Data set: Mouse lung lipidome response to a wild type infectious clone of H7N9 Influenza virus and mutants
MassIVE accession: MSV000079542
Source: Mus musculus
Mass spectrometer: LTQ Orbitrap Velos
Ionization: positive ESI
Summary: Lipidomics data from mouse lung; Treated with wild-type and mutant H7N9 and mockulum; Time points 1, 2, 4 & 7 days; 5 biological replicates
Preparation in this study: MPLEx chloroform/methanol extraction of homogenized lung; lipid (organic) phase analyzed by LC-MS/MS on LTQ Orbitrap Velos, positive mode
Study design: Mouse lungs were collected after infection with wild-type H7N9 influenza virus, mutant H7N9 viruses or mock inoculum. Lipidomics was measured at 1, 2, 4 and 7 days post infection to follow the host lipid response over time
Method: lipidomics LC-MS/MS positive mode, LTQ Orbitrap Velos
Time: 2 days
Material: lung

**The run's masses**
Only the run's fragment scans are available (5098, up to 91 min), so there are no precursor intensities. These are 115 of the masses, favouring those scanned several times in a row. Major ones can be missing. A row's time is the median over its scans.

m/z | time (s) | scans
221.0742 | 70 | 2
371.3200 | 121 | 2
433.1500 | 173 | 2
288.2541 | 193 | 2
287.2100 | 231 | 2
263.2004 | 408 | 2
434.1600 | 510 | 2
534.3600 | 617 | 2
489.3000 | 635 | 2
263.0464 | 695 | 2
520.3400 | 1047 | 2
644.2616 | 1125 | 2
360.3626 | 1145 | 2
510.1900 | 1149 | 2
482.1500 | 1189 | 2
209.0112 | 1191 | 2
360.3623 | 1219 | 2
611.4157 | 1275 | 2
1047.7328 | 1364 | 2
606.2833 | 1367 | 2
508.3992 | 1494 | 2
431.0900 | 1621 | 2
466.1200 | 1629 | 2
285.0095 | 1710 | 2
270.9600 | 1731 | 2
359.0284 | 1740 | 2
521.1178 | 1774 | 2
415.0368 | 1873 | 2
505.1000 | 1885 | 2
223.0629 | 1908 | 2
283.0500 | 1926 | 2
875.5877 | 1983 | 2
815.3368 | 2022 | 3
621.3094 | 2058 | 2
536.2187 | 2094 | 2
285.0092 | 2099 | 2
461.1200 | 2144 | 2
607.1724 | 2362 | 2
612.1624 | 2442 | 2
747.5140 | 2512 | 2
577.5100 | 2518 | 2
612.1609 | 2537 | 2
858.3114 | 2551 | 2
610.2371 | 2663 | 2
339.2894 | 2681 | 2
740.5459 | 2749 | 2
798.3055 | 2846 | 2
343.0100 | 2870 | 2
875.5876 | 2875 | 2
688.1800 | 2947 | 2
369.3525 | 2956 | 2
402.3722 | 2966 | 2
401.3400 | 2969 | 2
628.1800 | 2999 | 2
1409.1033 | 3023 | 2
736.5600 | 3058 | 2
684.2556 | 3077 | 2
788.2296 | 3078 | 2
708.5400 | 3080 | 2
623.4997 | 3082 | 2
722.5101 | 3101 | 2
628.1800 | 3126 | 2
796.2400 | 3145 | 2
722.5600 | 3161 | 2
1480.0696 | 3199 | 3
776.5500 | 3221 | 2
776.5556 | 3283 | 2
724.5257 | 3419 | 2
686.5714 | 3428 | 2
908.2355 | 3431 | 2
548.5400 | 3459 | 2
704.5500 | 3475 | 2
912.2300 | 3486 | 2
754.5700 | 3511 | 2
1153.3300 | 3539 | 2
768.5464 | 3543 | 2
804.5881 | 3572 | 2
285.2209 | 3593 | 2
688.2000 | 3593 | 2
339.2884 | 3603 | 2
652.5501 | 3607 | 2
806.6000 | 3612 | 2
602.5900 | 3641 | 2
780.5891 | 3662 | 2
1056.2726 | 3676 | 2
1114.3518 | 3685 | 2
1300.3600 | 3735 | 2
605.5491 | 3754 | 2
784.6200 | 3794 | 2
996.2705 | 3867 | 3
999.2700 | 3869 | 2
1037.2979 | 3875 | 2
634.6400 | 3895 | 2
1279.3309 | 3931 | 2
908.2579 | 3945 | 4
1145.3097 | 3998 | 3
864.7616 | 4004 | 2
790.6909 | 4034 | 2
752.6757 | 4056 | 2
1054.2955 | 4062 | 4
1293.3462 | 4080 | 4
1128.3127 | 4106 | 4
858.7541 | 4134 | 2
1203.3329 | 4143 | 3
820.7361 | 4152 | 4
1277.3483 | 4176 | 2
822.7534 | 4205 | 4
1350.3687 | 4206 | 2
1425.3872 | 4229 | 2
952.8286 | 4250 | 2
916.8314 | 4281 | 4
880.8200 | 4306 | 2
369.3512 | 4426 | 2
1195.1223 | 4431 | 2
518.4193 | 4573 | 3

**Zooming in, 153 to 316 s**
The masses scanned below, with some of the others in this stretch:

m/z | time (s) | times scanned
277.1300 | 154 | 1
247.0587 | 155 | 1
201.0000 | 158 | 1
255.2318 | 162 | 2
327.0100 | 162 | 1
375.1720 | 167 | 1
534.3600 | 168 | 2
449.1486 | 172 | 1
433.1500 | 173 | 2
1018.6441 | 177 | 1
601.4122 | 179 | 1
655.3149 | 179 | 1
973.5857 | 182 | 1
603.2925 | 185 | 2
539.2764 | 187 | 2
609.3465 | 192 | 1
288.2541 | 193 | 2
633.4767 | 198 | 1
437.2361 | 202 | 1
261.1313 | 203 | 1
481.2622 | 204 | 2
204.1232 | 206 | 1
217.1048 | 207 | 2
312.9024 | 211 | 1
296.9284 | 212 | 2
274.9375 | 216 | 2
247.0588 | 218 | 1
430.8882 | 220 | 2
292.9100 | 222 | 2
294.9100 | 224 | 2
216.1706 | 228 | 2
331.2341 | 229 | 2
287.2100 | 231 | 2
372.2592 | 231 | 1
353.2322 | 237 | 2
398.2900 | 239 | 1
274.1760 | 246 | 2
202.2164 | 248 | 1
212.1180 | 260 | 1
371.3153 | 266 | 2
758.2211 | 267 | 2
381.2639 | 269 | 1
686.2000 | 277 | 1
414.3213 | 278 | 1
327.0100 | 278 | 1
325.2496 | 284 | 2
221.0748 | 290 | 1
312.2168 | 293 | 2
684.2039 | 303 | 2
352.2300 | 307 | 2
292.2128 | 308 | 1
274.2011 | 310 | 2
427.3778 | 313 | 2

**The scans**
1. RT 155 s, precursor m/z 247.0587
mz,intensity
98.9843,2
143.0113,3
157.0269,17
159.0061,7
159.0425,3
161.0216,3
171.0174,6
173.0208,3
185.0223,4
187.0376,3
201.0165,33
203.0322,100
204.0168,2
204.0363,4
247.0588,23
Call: Tentative composition C6H16O8P+. A better scan would help confirm this.
Possible structures for C6H15O8P [M+H]+ (probability):
glycero-3-phospho-(1'-glycerol), O=P(O)(OCC(O)CO)OCC(O)CO, p=0.38
none of these, p=0.62

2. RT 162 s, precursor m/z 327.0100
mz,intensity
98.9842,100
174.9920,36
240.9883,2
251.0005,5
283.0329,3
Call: Tentative composition C9H19Cl3O4P+.
Possible structures for C9H18Cl3O4P [M+H]+ (probability):
Tris(2-chloropropyl) phosphate, CC(Cl)COP(=O)(OCC(C)Cl)OCC(C)Cl, p=0.39
Tris(1-chloro-2-propyl)phosphate, CC(CCl)OP(=O)(OC(C)CCl)OC(C)CCl, p=0.17
bis(1-chloropropan-2-yl) 2-chloropropyl phosphate, CC(Cl)COP(=O)(OC(C)CCl)OC(C)CCl, p=0.06
1-chloropropan-2-yl bis(2-chloropropyl) phosphate, CC(Cl)COP(=O)(OCC(C)Cl)OC(C)CCl, p=0.04
Tris(3-chloropropyl) phosphate, O=P(OCCCCl)(OCCCCl)OCCCCl, p=0.04
none of these, p=0.30

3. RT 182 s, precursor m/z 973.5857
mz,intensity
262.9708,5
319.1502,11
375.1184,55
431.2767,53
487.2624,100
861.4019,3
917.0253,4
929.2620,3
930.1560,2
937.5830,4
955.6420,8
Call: Tentative composition C58H87O8P2+. This ion alone may not settle the call.

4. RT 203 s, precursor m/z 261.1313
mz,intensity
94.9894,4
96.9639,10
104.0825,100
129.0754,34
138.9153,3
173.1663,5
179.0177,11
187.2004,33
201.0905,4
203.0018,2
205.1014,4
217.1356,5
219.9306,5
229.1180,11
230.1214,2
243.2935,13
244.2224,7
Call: Tentative composition C10H22NaO6+. This ion alone may not settle the call.

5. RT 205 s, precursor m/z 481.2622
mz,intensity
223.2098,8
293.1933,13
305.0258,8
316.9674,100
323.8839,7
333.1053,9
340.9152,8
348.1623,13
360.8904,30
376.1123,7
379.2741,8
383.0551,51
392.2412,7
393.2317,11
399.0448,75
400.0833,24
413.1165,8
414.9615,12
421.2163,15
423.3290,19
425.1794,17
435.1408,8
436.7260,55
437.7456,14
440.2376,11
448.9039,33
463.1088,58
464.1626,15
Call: Tentative composition C20H42NaO11+. This ion alone may not settle the call. Some main peaks are unassigned, so the spectrum may be mixed.

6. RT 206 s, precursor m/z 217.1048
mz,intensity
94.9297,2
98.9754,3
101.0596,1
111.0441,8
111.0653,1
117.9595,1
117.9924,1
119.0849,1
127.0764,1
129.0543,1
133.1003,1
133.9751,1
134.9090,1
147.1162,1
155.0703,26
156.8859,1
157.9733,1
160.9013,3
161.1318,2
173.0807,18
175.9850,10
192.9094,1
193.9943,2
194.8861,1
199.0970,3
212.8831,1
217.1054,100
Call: Tentative composition C9H14N4NaO+. The call may need more than this one scan.

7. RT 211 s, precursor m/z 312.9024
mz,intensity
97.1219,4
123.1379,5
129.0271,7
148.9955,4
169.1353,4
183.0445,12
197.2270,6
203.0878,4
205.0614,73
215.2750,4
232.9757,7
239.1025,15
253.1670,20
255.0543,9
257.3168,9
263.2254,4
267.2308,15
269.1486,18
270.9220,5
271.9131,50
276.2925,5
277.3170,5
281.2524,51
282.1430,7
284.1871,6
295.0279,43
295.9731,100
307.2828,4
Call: Likely inorganic or metal-containing ion. A better scan would help confirm this.

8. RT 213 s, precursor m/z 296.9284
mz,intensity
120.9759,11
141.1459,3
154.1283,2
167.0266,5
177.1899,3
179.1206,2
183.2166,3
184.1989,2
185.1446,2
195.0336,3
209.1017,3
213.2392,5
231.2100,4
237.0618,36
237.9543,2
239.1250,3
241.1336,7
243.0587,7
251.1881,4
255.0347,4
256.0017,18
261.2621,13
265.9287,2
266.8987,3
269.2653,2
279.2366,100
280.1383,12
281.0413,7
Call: Likely inorganic or metal-containing ion. A better scan would help confirm this.

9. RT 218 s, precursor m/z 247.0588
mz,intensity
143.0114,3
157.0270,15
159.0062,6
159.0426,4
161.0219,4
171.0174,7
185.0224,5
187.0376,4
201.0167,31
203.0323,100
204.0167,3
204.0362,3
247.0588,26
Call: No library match. Tentative formulas, best first: C7H12N4O4P+, score 0.40. Precursor loses C2H6O to 201.0167.

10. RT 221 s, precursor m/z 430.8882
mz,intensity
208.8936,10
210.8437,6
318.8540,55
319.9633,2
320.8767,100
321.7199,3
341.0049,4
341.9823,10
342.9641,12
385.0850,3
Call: Likely inorganic or metal-containing ion. A better scan would help confirm this.

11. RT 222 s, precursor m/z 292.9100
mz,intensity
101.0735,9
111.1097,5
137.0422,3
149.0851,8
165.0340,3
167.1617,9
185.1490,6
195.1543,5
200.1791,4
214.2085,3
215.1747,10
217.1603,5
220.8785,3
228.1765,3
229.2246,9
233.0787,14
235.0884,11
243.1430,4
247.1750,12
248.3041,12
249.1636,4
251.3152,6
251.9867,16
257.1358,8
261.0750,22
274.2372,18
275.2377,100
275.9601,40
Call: Likely inorganic or metal-containing ion. A better scan would help confirm this.

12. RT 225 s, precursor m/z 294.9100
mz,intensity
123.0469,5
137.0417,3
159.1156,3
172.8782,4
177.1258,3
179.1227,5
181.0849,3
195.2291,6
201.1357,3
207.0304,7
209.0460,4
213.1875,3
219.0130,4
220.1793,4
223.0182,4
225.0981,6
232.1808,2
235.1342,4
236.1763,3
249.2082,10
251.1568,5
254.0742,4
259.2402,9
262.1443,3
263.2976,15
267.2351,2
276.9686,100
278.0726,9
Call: Likely inorganic or metal-containing ion. A better scan would help confirm this.

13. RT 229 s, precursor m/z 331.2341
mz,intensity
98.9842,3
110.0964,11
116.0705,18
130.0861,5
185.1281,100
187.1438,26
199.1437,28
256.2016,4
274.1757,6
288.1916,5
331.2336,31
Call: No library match. Tentative formulas, best first: C15H31N4O4+, score 0.47. Low-mass fragments fit 116.0705 C5H10NO2+, 110.0964 C7H12N+.

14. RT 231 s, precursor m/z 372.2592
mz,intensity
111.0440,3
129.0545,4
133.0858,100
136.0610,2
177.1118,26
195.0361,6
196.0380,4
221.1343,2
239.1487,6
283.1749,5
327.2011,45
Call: Tentative composition C16H38NO8+.
Possible structures for C16H34O8 [M+NH4]+ (probability):
CCOCCOCCOCCOCCOCCOCCOCCO, p=0.28
CCC(O)COCCOCCOCCOCCOCCOCCO, p=0.05
none of these, p=0.67

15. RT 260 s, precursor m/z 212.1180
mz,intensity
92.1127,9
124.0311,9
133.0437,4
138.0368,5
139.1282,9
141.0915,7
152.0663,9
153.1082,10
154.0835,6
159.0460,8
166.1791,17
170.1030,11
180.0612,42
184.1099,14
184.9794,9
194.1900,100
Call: Tentative composition C13H14N3+. A better scan would help confirm this. Some main peaks are unassigned, so the spectrum may be mixed.

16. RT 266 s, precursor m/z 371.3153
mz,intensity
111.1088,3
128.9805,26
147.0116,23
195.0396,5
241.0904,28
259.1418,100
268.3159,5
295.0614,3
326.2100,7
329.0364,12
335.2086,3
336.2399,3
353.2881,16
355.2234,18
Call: Composition C22H43O4+; not identified further. A better scan would help confirm this. Some main peaks are unassigned, so the spectrum may be mixed.

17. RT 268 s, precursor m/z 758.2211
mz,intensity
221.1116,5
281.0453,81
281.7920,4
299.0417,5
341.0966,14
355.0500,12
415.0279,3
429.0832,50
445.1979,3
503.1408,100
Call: Likely siloxane background ion. A better scan would help confirm this.

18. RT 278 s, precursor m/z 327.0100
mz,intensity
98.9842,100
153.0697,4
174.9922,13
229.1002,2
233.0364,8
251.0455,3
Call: Tentative composition C9H19Cl3O4P+.
Possible structures for C9H18Cl3O4P [M+H]+ (probability):
Tris(2-chloropropyl) phosphate, CC(Cl)COP(=O)(OCC(C)Cl)OCC(C)Cl, p=0.37
Tris(1-chloro-2-propyl)phosphate, CC(CCl)OP(=O)(OC(C)CCl)OC(C)CCl, p=0.17
bis(1-chloropropan-2-yl) 2-chloropropyl phosphate, CC(Cl)COP(=O)(OC(C)CCl)OC(C)CCl, p=0.06
1-chloropropan-2-yl bis(2-chloropropyl) phosphate, CC(Cl)COP(=O)(OCC(C)Cl)OC(C)CCl, p=0.04
Tris(3-chloropropyl) phosphate, O=P(OCCCCl)(OCCCCl)OCCCCl, p=0.04
none of these, p=0.32

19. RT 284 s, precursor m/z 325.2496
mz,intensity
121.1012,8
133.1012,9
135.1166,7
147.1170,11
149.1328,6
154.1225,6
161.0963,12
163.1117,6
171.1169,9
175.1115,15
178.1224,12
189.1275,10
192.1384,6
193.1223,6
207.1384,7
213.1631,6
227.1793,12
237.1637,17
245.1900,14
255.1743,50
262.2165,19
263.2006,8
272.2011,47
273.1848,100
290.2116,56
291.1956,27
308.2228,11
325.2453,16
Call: Tentative composition C18H33N2O3+. A better scan would help confirm this.

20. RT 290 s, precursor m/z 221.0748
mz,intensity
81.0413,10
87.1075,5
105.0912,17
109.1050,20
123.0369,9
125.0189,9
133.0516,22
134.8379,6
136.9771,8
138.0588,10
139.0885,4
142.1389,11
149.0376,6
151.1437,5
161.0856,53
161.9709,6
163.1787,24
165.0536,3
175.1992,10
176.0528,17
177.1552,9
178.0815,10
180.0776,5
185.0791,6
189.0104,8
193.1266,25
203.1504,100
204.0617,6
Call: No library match. No formula scored well. Precursor loses CH3NO to 176.0528.

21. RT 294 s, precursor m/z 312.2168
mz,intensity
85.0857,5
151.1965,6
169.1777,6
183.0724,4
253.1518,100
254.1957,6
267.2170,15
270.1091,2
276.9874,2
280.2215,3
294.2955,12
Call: Composition C17H30NO4+; not identified further. A better scan would help confirm this. Some main peaks are unassigned, so the spectrum may be mixed.

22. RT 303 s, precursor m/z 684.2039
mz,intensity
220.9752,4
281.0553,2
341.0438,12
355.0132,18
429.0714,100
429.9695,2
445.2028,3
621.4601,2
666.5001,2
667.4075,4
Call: Likely siloxane background ion. A better scan would help confirm this.

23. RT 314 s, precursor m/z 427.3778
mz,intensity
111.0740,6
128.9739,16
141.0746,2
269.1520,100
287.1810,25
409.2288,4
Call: Composition C26H51O4+; not identified further. A better scan would help confirm this. Some main peaks are unassigned, so the spectrum may be mixed.

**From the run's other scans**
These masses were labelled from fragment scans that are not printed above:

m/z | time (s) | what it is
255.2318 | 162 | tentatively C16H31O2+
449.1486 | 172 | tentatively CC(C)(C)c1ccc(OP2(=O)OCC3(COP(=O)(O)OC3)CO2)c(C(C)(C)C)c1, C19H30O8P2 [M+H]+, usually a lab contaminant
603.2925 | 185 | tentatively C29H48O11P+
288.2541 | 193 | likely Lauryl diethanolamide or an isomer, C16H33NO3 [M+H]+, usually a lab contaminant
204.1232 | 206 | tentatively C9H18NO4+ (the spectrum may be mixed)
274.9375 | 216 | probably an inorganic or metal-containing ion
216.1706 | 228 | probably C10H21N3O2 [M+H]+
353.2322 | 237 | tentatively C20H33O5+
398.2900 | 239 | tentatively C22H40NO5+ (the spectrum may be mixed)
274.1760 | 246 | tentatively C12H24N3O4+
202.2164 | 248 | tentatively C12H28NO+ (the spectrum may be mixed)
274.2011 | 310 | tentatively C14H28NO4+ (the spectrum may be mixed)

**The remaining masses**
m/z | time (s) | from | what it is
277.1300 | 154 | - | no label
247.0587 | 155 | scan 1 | tentatively C6H16O8P+
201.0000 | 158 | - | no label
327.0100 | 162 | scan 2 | tentatively C9H19Cl3O4P+
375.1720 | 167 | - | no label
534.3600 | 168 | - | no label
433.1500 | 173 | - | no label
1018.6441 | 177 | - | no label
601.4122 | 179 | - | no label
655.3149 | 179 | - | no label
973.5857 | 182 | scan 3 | tentatively C58H87O8P2+
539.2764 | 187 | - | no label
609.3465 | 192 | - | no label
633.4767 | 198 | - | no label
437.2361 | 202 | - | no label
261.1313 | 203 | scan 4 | tentatively C10H22NaO6+
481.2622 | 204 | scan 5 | tentatively C20H42NaO11+ (the spectrum may be mixed)
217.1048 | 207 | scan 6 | tentatively C9H14N4NaO+
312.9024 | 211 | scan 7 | probably an inorganic or metal-containing ion
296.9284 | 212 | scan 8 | probably an inorganic or metal-containing ion
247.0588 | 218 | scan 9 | no label
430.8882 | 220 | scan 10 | probably an inorganic or metal-containing ion
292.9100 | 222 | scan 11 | probably an inorganic or metal-containing ion
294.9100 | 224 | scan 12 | probably an inorganic or metal-containing ion
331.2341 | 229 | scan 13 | no label
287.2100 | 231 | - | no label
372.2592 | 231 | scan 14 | tentatively C16H38NO8+
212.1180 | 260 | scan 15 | tentatively C13H14N3+ (the spectrum may be mixed)
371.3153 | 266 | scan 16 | probably C22H43O4+ (the spectrum may be mixed)
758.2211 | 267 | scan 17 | probably a siloxane background ion
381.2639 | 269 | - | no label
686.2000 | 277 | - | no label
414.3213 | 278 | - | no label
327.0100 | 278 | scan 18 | tentatively C9H19Cl3O4P+
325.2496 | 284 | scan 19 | tentatively C18H33N2O3+
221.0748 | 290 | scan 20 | no label
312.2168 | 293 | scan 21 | probably C17H30NO4+ (the spectrum may be mixed)
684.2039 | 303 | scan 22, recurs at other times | probably a siloxane background ion (perhaps background, or a peak's tail)
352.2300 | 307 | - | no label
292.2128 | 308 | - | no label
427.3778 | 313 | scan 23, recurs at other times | probably C26H51O4+ (the spectrum may be mixed) (perhaps background, or a peak's tail)